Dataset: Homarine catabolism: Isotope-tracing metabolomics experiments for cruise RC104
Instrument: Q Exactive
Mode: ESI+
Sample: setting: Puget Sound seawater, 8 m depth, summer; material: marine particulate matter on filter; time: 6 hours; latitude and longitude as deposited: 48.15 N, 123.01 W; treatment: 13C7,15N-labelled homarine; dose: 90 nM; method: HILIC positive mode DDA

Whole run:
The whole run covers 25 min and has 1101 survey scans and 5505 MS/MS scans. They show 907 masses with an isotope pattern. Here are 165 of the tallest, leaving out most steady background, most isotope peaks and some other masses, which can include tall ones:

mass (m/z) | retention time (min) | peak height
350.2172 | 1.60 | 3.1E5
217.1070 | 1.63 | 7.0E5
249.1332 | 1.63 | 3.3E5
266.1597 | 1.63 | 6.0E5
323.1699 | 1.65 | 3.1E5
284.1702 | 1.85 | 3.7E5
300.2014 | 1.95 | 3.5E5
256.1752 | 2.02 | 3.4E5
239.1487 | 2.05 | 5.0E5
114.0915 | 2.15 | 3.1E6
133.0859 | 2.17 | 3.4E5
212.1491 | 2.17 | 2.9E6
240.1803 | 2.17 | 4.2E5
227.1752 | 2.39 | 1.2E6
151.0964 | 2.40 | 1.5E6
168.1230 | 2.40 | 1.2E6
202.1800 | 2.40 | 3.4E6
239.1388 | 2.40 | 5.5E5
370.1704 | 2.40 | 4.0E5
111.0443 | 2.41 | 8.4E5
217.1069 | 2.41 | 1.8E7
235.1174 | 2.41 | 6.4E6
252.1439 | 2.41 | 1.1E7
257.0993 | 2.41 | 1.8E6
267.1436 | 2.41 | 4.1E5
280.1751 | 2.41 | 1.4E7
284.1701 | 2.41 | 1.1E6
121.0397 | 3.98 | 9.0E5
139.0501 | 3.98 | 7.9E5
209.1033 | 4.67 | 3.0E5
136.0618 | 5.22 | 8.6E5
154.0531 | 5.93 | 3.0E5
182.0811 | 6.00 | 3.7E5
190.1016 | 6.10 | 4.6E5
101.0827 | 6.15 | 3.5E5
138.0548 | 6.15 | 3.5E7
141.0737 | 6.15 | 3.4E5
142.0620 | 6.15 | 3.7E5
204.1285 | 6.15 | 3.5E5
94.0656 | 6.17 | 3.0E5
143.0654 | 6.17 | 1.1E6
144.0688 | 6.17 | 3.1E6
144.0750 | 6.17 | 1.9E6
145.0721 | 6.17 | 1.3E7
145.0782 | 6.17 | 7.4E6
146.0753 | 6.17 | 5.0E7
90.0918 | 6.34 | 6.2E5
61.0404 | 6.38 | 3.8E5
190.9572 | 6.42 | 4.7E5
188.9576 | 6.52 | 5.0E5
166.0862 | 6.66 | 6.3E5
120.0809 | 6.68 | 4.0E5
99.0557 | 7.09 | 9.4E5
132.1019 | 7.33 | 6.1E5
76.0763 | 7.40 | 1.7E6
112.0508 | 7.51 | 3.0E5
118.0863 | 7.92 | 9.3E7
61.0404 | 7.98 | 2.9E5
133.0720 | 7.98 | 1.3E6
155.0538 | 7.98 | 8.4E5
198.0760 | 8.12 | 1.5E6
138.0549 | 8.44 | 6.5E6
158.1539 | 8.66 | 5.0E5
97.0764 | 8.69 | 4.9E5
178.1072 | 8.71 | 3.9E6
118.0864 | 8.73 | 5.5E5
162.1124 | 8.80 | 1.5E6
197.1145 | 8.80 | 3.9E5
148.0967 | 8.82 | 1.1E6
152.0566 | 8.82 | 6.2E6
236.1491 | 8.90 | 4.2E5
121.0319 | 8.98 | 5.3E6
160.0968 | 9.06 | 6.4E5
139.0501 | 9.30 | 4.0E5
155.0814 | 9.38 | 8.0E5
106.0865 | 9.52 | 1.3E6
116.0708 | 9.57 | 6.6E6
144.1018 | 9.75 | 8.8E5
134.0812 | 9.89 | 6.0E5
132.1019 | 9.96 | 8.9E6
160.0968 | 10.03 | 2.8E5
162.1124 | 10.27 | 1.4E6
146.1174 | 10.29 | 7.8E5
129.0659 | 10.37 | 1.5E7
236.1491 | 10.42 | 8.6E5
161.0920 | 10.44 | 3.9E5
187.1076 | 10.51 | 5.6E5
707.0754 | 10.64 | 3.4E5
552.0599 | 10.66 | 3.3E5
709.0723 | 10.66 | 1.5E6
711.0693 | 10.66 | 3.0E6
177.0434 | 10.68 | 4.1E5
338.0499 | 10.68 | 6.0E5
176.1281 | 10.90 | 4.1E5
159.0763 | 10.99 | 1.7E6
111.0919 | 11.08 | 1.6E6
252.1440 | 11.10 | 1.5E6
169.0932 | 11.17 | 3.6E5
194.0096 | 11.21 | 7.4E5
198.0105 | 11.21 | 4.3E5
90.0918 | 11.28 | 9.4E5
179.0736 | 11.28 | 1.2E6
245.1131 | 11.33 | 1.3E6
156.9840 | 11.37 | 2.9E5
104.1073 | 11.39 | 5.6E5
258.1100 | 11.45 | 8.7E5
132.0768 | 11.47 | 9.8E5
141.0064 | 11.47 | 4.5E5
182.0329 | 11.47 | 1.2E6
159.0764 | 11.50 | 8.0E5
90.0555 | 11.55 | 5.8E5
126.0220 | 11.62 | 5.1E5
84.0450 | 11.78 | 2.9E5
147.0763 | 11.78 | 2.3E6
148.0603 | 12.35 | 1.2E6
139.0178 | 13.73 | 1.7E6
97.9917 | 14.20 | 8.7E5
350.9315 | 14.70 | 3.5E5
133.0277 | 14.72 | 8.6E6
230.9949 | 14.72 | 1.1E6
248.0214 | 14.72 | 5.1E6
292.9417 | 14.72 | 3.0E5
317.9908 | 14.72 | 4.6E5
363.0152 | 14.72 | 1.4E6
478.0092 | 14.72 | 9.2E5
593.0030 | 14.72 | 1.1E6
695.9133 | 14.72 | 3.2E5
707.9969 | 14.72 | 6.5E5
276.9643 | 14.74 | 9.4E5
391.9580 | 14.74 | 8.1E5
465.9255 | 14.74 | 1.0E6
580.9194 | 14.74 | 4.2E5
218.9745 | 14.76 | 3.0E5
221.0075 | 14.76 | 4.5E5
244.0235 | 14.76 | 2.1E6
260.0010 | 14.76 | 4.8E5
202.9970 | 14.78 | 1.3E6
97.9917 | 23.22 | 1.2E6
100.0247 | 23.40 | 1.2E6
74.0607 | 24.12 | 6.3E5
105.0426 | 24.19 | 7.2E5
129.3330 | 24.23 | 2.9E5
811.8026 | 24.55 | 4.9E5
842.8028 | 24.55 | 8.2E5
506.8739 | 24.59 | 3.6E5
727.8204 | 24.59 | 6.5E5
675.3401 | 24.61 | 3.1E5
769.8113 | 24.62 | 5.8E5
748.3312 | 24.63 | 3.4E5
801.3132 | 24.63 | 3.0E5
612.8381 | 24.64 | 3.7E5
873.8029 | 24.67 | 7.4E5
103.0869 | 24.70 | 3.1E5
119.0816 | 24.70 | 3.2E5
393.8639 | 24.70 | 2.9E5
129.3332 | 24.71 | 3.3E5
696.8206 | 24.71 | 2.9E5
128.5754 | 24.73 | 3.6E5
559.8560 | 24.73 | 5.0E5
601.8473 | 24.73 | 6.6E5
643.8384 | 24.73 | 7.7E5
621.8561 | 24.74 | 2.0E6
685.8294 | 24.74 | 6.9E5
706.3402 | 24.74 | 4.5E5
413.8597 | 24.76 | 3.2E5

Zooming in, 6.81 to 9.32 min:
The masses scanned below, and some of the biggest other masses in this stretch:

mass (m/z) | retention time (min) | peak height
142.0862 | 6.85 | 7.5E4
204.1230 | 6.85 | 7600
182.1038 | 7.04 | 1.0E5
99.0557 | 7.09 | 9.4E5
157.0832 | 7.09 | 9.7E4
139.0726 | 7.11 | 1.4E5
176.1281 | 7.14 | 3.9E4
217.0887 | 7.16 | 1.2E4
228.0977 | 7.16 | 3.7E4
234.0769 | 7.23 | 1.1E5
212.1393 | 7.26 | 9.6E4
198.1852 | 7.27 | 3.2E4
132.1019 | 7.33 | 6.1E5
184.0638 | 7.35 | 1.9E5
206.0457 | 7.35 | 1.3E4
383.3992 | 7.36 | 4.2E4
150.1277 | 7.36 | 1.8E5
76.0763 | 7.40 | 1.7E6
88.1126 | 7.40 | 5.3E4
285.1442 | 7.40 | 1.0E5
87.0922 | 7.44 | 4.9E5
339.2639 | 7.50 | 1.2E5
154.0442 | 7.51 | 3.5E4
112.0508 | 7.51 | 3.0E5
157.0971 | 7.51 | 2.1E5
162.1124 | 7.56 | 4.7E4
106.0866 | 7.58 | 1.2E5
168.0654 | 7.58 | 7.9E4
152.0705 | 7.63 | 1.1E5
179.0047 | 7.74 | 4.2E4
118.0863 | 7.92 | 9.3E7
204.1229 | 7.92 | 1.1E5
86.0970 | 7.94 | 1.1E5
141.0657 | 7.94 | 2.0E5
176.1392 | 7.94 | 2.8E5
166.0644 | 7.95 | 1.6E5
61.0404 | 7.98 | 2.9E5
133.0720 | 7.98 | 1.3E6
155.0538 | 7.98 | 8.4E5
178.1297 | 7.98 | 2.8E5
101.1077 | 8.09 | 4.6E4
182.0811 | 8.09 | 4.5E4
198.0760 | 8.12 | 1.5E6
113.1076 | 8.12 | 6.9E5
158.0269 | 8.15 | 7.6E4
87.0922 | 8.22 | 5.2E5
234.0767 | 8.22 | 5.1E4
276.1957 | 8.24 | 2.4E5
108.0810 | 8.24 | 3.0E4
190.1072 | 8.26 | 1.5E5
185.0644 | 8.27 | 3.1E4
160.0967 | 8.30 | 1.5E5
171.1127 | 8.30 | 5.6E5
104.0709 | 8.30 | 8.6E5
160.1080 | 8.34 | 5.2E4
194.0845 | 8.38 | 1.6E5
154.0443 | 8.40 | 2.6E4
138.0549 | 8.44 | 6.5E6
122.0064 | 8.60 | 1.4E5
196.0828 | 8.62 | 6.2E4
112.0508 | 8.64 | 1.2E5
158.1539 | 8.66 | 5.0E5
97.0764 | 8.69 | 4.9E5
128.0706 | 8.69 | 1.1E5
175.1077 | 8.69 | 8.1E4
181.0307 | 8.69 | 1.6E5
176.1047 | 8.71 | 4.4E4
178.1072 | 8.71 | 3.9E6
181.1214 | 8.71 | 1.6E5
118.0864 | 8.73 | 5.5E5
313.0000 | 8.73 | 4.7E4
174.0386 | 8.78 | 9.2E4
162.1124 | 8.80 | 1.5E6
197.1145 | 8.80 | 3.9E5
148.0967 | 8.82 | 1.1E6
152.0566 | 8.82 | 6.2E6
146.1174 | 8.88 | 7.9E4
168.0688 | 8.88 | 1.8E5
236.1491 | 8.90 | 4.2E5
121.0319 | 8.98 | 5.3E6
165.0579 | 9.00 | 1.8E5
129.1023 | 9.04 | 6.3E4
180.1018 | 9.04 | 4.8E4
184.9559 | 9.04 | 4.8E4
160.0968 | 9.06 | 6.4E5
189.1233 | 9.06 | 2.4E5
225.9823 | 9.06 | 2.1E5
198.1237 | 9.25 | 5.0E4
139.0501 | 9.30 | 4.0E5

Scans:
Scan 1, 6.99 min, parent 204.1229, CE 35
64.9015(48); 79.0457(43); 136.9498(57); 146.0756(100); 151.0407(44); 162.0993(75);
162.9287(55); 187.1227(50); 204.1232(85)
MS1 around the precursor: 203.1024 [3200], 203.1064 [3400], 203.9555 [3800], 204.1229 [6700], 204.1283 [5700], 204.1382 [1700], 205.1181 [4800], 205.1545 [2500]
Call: The ion is C9H18NO4+. This scan alone may not settle the call. The spectrum may be mixed.

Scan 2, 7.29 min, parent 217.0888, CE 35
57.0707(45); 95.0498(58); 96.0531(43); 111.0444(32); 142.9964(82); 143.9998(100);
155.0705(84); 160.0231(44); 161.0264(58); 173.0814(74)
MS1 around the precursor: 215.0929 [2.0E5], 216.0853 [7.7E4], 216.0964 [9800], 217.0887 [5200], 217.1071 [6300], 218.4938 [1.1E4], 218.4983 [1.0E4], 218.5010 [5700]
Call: Losses from the precursor: C4H8 to 161.0264. Low-mass fragments fit 155.0705 C8H11O3+, 111.0444 C6H7O2+, 95.0498 C6H7O+. The spectrum may be mixed.

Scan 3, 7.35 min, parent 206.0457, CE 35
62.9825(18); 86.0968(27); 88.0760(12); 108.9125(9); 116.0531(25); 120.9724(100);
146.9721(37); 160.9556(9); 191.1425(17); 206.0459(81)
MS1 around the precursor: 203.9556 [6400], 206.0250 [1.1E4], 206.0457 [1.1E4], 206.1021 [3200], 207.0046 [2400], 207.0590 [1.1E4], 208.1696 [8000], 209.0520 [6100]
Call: [M+Na]+ of C5H13NO4S; best candidate, uncertain: choline sulfate, C[N+](C)(C)CCOS(=O)(=O)[O-]. Estimated probability 0.58. The spectrum may be mixed.
Assigned peaks:
  86.0968: C5H12N+
  88.0760: C4H10NO+
  146.9721: C2H4NaO4S+
  206.0459: precursor
Structure candidates for C5H13NO4S [M+Na]+, most likely first:
  choline sulfate, C[N+](C)(C)CCOS(=O)(=O)[O-]: 0.58
  none of these: 0.42

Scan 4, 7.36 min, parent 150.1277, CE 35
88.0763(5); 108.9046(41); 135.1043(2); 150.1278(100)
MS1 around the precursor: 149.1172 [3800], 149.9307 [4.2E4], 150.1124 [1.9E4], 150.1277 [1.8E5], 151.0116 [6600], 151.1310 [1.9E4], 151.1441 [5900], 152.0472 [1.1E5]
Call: Best ion formula, uncertain: C10H16N+.

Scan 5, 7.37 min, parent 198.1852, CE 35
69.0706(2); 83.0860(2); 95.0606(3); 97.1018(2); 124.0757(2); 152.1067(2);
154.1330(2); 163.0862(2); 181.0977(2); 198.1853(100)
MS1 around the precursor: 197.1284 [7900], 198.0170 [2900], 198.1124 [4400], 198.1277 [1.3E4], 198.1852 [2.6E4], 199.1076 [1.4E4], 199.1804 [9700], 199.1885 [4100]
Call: Best ion formula, uncertain: C12H24NO+.

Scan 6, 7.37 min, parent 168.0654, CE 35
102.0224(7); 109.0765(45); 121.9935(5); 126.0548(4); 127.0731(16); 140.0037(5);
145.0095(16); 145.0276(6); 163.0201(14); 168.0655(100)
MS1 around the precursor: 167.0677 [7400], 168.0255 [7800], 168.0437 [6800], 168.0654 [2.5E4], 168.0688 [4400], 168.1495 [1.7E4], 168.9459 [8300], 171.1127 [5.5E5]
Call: The ion is C8H10NO3+. This ion alone may not settle the call. The spectrum may be mixed.

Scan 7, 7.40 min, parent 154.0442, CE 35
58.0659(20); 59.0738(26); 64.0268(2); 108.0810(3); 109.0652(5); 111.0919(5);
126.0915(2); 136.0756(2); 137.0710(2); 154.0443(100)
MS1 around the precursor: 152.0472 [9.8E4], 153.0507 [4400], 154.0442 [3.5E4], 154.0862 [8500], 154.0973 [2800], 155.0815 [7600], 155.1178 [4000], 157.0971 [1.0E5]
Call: Low-mass fragments fit 109.0652 C7H9O+.

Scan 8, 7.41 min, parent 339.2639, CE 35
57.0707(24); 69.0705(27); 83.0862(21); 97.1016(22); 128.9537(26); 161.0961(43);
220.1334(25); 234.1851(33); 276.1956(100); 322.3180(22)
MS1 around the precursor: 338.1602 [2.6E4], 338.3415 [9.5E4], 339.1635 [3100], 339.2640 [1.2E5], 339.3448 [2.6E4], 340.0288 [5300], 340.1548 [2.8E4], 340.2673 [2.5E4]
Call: Low-mass fragments fit 161.0961 C11H13O+, 97.1016 C7H13+, 83.0862 C6H11+, 69.0705 C5H9+.

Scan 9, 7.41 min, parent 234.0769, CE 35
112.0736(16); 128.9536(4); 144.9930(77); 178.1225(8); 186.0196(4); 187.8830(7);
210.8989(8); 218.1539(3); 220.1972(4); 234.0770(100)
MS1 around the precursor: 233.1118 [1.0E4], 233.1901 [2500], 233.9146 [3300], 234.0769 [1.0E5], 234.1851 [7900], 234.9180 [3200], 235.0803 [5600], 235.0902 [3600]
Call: [M+Na]+ of C7H17NO4S; best candidate, uncertain: C[N+](C)(CCO)CCCS(=O)(=O)[O-]. Estimated probability 0.54. Class: Organic sulfonic acids and derivatives.
Assigned peaks:
  112.0736: C4H11NNaO+
  144.9930: C3H6NaO3S+
  234.0770: precursor
Structure candidates for C7H17NO4S [M+Na]+, most likely first:
  C[N+](C)(CCO)CCCS(=O)(=O)[O-]: 0.54
  none of these: 0.46

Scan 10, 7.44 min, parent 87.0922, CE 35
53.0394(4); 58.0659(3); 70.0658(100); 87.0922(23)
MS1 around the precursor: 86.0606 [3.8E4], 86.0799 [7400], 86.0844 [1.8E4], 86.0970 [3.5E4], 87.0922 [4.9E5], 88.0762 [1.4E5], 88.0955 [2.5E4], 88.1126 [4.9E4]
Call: C4H11N2+; most likely C4H10N2 as [M+H]+. No structure assigned. Estimated probability 0.85.
Assigned peaks:
  70.0658: C4H8N+
  87.0922: precursor
Structure candidates for C4H10N2 [M+H]+, most likely first:
  2-methylprop-1-ene-1,1-diamine, CC(C)=C(N)N: 0.11
  1-imino-2-methylpropan-2-amine, CC(C)(N)C=N: 0.04
  but-3-ene-1,1-diamine, C=CCC(N)N: 0.04
  2-(methylideneamino)propan-2-amine, C=NC(C)(C)N: 0.04
  pyrrolidin-3-amine, NC1CCNC1: 0.03
  none of these: 0.74

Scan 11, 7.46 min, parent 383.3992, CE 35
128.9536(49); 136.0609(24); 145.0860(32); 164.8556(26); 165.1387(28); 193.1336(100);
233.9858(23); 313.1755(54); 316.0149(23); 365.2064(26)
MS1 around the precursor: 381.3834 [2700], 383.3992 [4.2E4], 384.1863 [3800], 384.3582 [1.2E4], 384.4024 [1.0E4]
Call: Low-mass fragments fit 165.1387 C10H17N2+, 145.0860 C7H13O3+.

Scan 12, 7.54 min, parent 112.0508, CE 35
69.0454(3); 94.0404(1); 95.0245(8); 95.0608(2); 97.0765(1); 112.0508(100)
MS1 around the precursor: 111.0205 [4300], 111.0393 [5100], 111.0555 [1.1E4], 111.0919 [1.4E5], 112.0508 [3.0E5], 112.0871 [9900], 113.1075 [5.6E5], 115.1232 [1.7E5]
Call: Likely Cytosine, N=c1ccnc(O)[nH]1 (C4H5N3O, [M+H]+). Estimated probability 0.76. Class: Diazines.
Assigned peaks:
  69.0454: C3H5N2+
  94.0404: C4H4N3+
  95.0245: C4H3N2O+
  112.0508: precursor
Structure candidates for C4H5N3O [M+H]+, most likely first:
  Cytosine, N=c1ccnc(O)[nH]1: 0.76
  none of these: 0.24

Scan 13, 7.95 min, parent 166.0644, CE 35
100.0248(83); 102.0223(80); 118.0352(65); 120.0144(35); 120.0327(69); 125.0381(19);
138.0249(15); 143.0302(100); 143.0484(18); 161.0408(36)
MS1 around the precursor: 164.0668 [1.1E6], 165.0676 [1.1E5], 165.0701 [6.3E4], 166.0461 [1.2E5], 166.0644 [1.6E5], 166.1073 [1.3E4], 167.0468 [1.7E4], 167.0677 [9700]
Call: No confident match or formula.

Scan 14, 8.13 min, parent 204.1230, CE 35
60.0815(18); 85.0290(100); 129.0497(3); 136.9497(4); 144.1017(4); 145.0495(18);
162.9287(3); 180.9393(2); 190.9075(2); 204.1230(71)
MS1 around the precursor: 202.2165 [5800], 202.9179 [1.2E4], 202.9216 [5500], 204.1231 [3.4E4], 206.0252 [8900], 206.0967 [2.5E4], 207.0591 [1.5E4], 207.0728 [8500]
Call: The ion is C9H18NO4+. Estimated probability 1.00. Class: Carboxylic acids and derivatives.
Assigned peaks:
  60.0815: C3H10N+
  85.0290: C4H5O2+
  145.0495: C6H9O4+
  204.1230: precursor

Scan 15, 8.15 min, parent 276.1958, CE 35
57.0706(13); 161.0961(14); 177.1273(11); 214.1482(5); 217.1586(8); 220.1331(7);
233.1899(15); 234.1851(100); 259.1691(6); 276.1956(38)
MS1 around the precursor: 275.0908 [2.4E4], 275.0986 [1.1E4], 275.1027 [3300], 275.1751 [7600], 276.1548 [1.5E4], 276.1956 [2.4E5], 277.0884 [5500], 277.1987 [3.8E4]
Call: The ion is C17H26NO2+. Estimated probability 0.93.
Assigned peaks:
  57.0706: C4H9+
  161.0961: C11H13O+
  177.1273: C12H17O+
  217.1586: C15H21O+
  220.1331: C13H18NO2+
  233.1899: C16H25O+
  234.1851: C15H24NO+
  259.1691: C17H23O2+
  276.1956: precursor
Structure candidates for C17H25NO2 [M+H]+, most likely first:
  CC(C)(C)c1cc(C2CC(=O)N2)cc(C(C)(C)C)c1O (in silico): 0.10
  3-(3,5-ditert-butyl-2-hydroxyphenyl)prop-2-enamide, CC(C)(C)c1cc(C=CC(N)=O)c(O)c(C(C)(C)C)c1: 0.03
  none of these: 0.87

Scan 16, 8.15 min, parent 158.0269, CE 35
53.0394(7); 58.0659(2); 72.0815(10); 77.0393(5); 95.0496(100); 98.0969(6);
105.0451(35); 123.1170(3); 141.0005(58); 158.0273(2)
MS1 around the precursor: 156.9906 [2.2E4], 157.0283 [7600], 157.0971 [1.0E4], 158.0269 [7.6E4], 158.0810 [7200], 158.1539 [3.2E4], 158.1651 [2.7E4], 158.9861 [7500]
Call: Putatively Benzenesulfonamide (C6H7NO2S, [M+H]+): N=S(=O)(O)c1ccccc1.
Assigned peaks:
  53.0394: C4H5+
  77.0393: C6H5+ phenyl
  95.0496: C6H7O+
  141.0005: C6H5O2S+
  158.0273: precursor

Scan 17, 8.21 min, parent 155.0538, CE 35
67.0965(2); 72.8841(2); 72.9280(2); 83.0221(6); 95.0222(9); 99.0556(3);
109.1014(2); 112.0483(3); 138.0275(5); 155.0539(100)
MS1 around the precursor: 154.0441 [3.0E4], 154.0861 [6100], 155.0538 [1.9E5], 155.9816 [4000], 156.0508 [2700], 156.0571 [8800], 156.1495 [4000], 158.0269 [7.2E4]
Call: The ion is C3H8N4NaO2+. Estimated probability 0.93.
Assigned peaks:
  95.0222: C2H4N2NaO+
  138.0275: C3H5N3NaO2+
  155.0539: precursor
Structure candidates for C3H8N4O2 [M+Na]+, most likely first:
  methylenediurea, NC(=O)NCNC(N)=O: 0.13
  none of these: 0.87

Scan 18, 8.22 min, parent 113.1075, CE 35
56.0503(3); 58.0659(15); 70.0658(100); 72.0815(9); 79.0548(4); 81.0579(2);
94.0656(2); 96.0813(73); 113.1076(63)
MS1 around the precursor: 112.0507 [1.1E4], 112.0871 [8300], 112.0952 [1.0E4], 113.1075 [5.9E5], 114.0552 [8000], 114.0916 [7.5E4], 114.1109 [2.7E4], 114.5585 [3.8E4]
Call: C6H13N2+; most likely C6H12N2 as [M+H]+. No structure assigned. Estimated probability 0.96.
Assigned peaks:
  58.0659: C3H8N+
  70.0658: C4H8N+
  72.0815: C4H10N+
  96.0813: C6H10N+
  113.1076: precursor

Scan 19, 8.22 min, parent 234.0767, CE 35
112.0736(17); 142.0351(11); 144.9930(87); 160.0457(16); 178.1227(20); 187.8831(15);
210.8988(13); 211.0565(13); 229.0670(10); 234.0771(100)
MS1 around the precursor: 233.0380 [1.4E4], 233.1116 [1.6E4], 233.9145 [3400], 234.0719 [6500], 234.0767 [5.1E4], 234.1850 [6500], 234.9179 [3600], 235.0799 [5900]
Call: The ion is C7H17NNaO4S+. This ion alone may not settle the call. Estimated probability 0.98.
Assigned peaks:
  112.0736: C4H11NNaO+
  144.9930: C3H6NaO3S+
  234.0771: precursor

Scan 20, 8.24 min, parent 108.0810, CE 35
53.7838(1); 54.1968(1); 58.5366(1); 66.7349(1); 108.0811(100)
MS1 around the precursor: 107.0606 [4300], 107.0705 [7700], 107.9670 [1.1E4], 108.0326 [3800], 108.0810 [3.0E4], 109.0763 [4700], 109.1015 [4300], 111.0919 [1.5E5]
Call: The ion is C7H10N+. This scan alone may not settle the call.

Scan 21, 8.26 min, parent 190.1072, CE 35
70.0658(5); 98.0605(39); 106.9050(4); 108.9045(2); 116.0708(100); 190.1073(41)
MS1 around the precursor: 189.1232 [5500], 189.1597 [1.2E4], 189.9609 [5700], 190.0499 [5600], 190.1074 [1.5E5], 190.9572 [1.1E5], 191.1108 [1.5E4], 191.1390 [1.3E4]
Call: The ion is C8H16NO4+. Estimated probability 1.00. Class: Carboxylic acids and derivatives.
Assigned peaks:
  70.0658: C4H8N+
  98.0605: C5H8NO+
  116.0708: C5H10NO2+
  190.1073: precursor

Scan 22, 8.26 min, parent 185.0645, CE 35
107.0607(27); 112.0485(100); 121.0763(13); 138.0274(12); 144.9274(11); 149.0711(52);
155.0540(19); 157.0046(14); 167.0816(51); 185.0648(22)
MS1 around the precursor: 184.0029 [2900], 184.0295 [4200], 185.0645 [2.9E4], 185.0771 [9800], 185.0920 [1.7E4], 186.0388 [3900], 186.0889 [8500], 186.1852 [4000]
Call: Unassigned. The spectrum may be mixed.

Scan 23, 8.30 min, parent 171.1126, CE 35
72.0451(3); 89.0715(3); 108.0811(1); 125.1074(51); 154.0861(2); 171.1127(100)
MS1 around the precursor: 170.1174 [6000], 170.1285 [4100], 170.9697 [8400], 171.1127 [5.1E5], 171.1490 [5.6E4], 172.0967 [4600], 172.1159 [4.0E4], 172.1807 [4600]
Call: C8H15N2O2+; most likely C8H14N2O2 as [M+H]+. No structure assigned. Estimated probability 0.85.
Assigned peaks:
  72.0451: C3H6NO+
  89.0715: C3H9N2O+
  125.1074: C7H13N2+
  154.0861: C8H12NO2+
  171.1127: precursor

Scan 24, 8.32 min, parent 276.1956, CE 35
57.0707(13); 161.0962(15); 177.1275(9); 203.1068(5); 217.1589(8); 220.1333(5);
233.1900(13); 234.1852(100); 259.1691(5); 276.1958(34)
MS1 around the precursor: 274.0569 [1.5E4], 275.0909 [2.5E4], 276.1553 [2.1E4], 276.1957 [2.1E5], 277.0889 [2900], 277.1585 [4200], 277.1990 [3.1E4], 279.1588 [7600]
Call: The ion is C17H26NO2+. Estimated probability 0.93.
Assigned peaks:
  57.0707: C4H9+
  161.0962: C11H13O+
  177.1275: C12H17O+
  203.1068: C13H15O2+
  217.1589: C15H21O+
  220.1333: C13H18NO2+
  233.1900: C16H25O+
  234.1852: C15H24NO+
  259.1691: C17H23O2+
  276.1958: precursor

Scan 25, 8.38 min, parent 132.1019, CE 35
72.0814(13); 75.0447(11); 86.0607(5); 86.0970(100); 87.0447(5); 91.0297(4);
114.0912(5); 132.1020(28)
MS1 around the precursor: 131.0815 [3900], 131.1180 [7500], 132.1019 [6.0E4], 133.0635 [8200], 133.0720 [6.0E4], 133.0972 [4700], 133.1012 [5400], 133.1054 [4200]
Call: The ion is C6H14NO2+. Estimated probability 1.00.
Assigned peaks:
  72.0814: C4H10N+
  75.0447: C3H7O2+
  86.0607: C4H8NO+
  86.0970: C5H12N+
  87.0447: C4H7O2+
  114.0912: C6H12NO+
  132.1020: precursor

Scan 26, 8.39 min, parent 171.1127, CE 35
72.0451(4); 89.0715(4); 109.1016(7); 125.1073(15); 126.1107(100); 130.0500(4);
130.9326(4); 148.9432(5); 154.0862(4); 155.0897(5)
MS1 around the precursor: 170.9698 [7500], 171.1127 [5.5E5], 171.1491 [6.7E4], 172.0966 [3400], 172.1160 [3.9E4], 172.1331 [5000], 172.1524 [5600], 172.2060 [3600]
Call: The ion is C8H15N2O2+. Much of the strong signal is not assigned to this ion.

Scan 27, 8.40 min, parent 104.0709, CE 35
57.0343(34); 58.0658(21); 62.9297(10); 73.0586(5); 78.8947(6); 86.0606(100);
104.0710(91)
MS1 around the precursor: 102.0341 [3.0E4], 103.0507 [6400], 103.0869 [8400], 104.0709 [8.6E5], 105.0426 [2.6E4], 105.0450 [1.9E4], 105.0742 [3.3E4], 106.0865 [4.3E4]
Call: Likely 3-aminoisobutanoic acid, CC(CN)C(=O)O (C4H9NO2, [M+H]+). Estimated probability 0.79.
Assigned peaks:
  57.0343: C3H5O+
  58.0658: C3H8N+
  86.0606: C4H8NO+
  104.0710: precursor
Structure candidates for C4H9NO2 [M+H]+, most likely first:
  3-aminoisobutanoic acid, CC(CN)C(=O)O: 0.79
  none of these: 0.21

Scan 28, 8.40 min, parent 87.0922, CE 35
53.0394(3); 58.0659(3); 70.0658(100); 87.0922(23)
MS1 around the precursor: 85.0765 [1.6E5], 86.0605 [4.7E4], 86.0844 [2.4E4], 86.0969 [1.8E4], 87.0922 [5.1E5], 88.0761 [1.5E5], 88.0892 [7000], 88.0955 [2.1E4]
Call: C4H11N2+; most likely C4H10N2 as [M+H]+. No structure assigned. Estimated probability 0.85.
Assigned peaks:
  70.0658: C4H8N+
  87.0922: precursor
Structure candidates for C4H10N2 [M+H]+, most likely first:
  2-methylprop-1-ene-1,1-diamine, CC(C)=C(N)N: 0.11
  1-imino-2-methylpropan-2-amine, CC(C)(N)C=N: 0.04
  but-3-ene-1,1-diamine, C=CCC(N)N: 0.04
  2-(methylideneamino)propan-2-amine, C=NC(C)(C)N: 0.04
  pyrrolidin-3-amine, NC1CCNC1: 0.03
  none of these: 0.74

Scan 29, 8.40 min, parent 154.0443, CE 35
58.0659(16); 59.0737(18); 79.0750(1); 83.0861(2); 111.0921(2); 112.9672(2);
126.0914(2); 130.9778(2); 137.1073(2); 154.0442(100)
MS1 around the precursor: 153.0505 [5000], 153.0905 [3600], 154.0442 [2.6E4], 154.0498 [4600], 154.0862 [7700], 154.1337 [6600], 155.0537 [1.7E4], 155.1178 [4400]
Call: No confident match or formula.

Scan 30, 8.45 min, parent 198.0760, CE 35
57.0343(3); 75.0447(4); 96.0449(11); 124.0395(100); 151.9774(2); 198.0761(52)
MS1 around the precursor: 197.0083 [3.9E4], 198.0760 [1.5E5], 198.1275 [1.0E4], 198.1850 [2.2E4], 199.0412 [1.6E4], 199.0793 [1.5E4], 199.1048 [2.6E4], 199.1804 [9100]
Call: The ion is C9H12NO4+. Estimated probability 0.99.
Assigned peaks:
  75.0447: C3H7O2+
  96.0449: C5H6NO+
  124.0395: C6H6NO2+
  198.0761: precursor

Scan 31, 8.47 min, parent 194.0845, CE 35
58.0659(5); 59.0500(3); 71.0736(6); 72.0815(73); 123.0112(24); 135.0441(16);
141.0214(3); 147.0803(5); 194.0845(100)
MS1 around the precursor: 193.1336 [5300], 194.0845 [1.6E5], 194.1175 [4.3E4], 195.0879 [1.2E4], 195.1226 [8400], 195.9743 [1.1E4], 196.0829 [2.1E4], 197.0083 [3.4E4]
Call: Best ion formula, uncertain: C7H16NO3S+. Estimated probability 0.77.
Assigned peaks:
  58.0659: C3H8N+
  72.0815: C4H10N+
  123.0112: C3H7O3S+
  194.0845: precursor

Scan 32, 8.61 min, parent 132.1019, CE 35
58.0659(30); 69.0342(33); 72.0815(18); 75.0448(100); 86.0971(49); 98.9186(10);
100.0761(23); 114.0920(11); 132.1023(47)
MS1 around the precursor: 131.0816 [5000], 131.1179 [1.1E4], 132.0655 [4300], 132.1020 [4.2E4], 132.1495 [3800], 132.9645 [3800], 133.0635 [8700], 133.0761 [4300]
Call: C6H14NO2+; most likely C6H13NO2 as [M+H]+. No structure assigned. Estimated probability 0.95.
Assigned peaks:
  58.0659: C3H8N+
  69.0342: C4H5O+
  72.0815: C4H10N+
  75.0448: C3H7O2+
  86.0971: C5H12N+
  100.0761: C5H10NO+
  114.0920: C6H12NO+
  132.1023: precursor

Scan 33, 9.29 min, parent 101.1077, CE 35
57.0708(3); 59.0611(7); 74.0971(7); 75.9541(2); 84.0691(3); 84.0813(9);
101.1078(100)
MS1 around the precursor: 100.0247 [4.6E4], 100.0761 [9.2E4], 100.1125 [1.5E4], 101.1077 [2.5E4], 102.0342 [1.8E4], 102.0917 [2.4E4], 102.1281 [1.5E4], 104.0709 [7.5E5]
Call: C5H13N2+; most likely C5H12N2 as [M+H]+. No structure assigned. Estimated probability 0.95. Class: Organonitrogen compounds.
Assigned peaks:
  57.0708: C4H9+
  59.0611: C2H7N2+
  74.0971: C4H12N+
  84.0813: C5H10N+
  101.1078: precursor

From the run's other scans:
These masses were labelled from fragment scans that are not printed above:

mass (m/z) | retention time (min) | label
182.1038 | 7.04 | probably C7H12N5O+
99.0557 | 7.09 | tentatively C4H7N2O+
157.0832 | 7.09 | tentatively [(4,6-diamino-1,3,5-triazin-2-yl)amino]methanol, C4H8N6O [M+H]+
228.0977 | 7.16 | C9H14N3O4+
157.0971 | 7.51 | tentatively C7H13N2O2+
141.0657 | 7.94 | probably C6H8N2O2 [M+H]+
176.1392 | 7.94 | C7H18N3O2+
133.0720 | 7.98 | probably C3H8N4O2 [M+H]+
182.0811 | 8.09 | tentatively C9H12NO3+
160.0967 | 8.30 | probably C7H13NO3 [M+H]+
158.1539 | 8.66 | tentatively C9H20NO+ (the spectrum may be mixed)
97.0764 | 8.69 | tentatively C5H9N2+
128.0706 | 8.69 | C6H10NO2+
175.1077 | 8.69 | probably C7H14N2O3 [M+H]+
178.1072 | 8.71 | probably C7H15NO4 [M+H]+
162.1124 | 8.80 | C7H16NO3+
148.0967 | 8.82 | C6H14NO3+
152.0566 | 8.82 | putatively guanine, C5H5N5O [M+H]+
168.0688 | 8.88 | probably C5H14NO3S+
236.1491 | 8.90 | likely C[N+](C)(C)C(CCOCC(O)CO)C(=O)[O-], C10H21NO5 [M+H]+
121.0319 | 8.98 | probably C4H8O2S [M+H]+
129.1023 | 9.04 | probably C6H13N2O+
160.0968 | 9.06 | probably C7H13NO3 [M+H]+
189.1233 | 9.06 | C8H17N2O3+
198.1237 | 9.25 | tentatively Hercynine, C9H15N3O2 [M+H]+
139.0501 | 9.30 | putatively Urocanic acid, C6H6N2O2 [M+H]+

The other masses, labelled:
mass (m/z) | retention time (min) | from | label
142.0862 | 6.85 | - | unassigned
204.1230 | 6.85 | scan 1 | probably C9H18NO4+ (the spectrum may be mixed)
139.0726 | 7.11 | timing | probably [M+H-H2O]+ of the molecule that gives 157.0832 (C4H8N6O)
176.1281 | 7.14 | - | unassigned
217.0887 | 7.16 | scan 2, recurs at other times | unassigned (perhaps background, or a peak's tail)
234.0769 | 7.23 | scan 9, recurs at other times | tentatively C[N+](C)(CCO)CCCS(=O)(=O)[O-], C7H17NO4S [M+Na]+, usually a lab contaminant (perhaps background, or a peak's tail)
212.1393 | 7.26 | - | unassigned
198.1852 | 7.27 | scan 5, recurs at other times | tentatively C12H24NO+ (perhaps background, or a peak's tail)
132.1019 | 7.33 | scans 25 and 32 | probably C6H13NO2 [M+H]+
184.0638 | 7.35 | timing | probably [M+H]+ of the molecule that gives 206.0457 (tentatively choline sulfate)
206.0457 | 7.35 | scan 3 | tentatively choline sulfate, C5H13NO4S [M+Na]+ (the spectrum may be mixed)
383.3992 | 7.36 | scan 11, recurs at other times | unassigned (perhaps background, or a peak's tail)
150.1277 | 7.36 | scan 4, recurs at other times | tentatively C10H16N+ (perhaps background, or a peak's tail)
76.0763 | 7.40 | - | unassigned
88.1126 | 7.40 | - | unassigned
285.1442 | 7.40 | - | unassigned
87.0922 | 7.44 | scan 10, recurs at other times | probably C4H10N2 [M+H]+ (perhaps background, or a peak's tail)
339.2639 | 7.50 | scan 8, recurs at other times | unassigned (perhaps background, or a peak's tail)
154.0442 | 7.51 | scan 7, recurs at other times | unassigned (perhaps background, or a peak's tail)
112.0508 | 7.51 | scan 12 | likely Cytosine, C4H5N3O [M+H]+
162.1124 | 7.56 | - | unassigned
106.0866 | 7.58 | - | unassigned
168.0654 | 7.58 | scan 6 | probably C8H10NO3+ (the spectrum may be mixed)
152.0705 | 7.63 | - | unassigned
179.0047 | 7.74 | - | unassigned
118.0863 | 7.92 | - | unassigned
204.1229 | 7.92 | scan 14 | C9H18NO4+
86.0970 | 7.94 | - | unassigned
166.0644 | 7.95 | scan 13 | unassigned
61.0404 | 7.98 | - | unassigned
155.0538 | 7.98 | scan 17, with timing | probably [M+Na]+ of the molecule that gives 133.0720 (C3H8N4O2)
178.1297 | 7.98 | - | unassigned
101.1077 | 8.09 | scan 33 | probably C5H12N2 [M+H]+
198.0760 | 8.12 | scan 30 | C9H12NO4+
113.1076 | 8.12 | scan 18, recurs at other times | probably C6H12N2 [M+H]+ (perhaps background, or a peak's tail)
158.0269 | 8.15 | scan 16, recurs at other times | putatively Benzenesulfonamide, C6H7NO2S [M+H]+ (perhaps background, or a peak's tail)
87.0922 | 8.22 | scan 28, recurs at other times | probably C4H10N2 [M+H]+ (perhaps background, or a peak's tail)
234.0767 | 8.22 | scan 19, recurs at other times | probably C7H17NNaO4S+ (perhaps background, or a peak's tail)
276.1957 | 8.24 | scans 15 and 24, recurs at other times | C17H26NO2+ (perhaps background, or a peak's tail)
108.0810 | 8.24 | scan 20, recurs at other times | probably C7H10N+ (perhaps background, or a peak's tail)
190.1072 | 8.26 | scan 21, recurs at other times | C8H16NO4+ (perhaps background, or a peak's tail)
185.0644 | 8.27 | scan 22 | unassigned
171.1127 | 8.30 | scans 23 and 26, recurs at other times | probably C8H14N2O2 [M+H]+ (perhaps background, or a peak's tail)
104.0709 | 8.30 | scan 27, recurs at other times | likely 3-aminoisobutanoic acid, C4H9NO2 [M+H]+ (perhaps background, or a peak's tail)
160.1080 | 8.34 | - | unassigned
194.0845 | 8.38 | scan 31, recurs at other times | tentatively C7H16NO3S+ (perhaps background, or a peak's tail)
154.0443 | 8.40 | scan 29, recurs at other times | unassigned (perhaps background, or a peak's tail)
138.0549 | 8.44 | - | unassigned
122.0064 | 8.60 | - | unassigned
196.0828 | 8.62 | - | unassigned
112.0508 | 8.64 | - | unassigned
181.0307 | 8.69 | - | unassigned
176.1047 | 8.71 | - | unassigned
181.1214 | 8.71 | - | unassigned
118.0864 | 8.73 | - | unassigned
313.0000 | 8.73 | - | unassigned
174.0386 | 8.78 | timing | probably [M+Na]+ of the molecule that gives 152.0566 (putatively guanine)
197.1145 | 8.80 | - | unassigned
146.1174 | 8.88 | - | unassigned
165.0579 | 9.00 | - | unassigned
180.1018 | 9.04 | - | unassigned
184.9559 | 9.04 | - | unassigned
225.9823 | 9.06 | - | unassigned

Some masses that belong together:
- At 7.09 min, 2 masses probably come from one molecule, tentatively [(4,6-diamino-1,3,5-triazin-2-yl)amino]methanol (C4H8N6O): 157.0832 [M+H]+ and 139.0726 [M+H-H2O]+.
- At 7.35 min, 2 masses probably come from one molecule, tentatively choline sulfate (C5H13NO4S): 206.0457 [M+Na]+ and 184.0638 [M+H]+.
- At 7.98 min, 2 masses probably come from one molecule, C3H8N4O2: 133.0720 [M+H]+ and 155.0538 [M+Na]+.
- At 8.82 min, 2 masses probably come from one molecule, putatively guanine (C5H5N5O): 152.0566 [M+H]+ and 174.0386 [M+Na]+.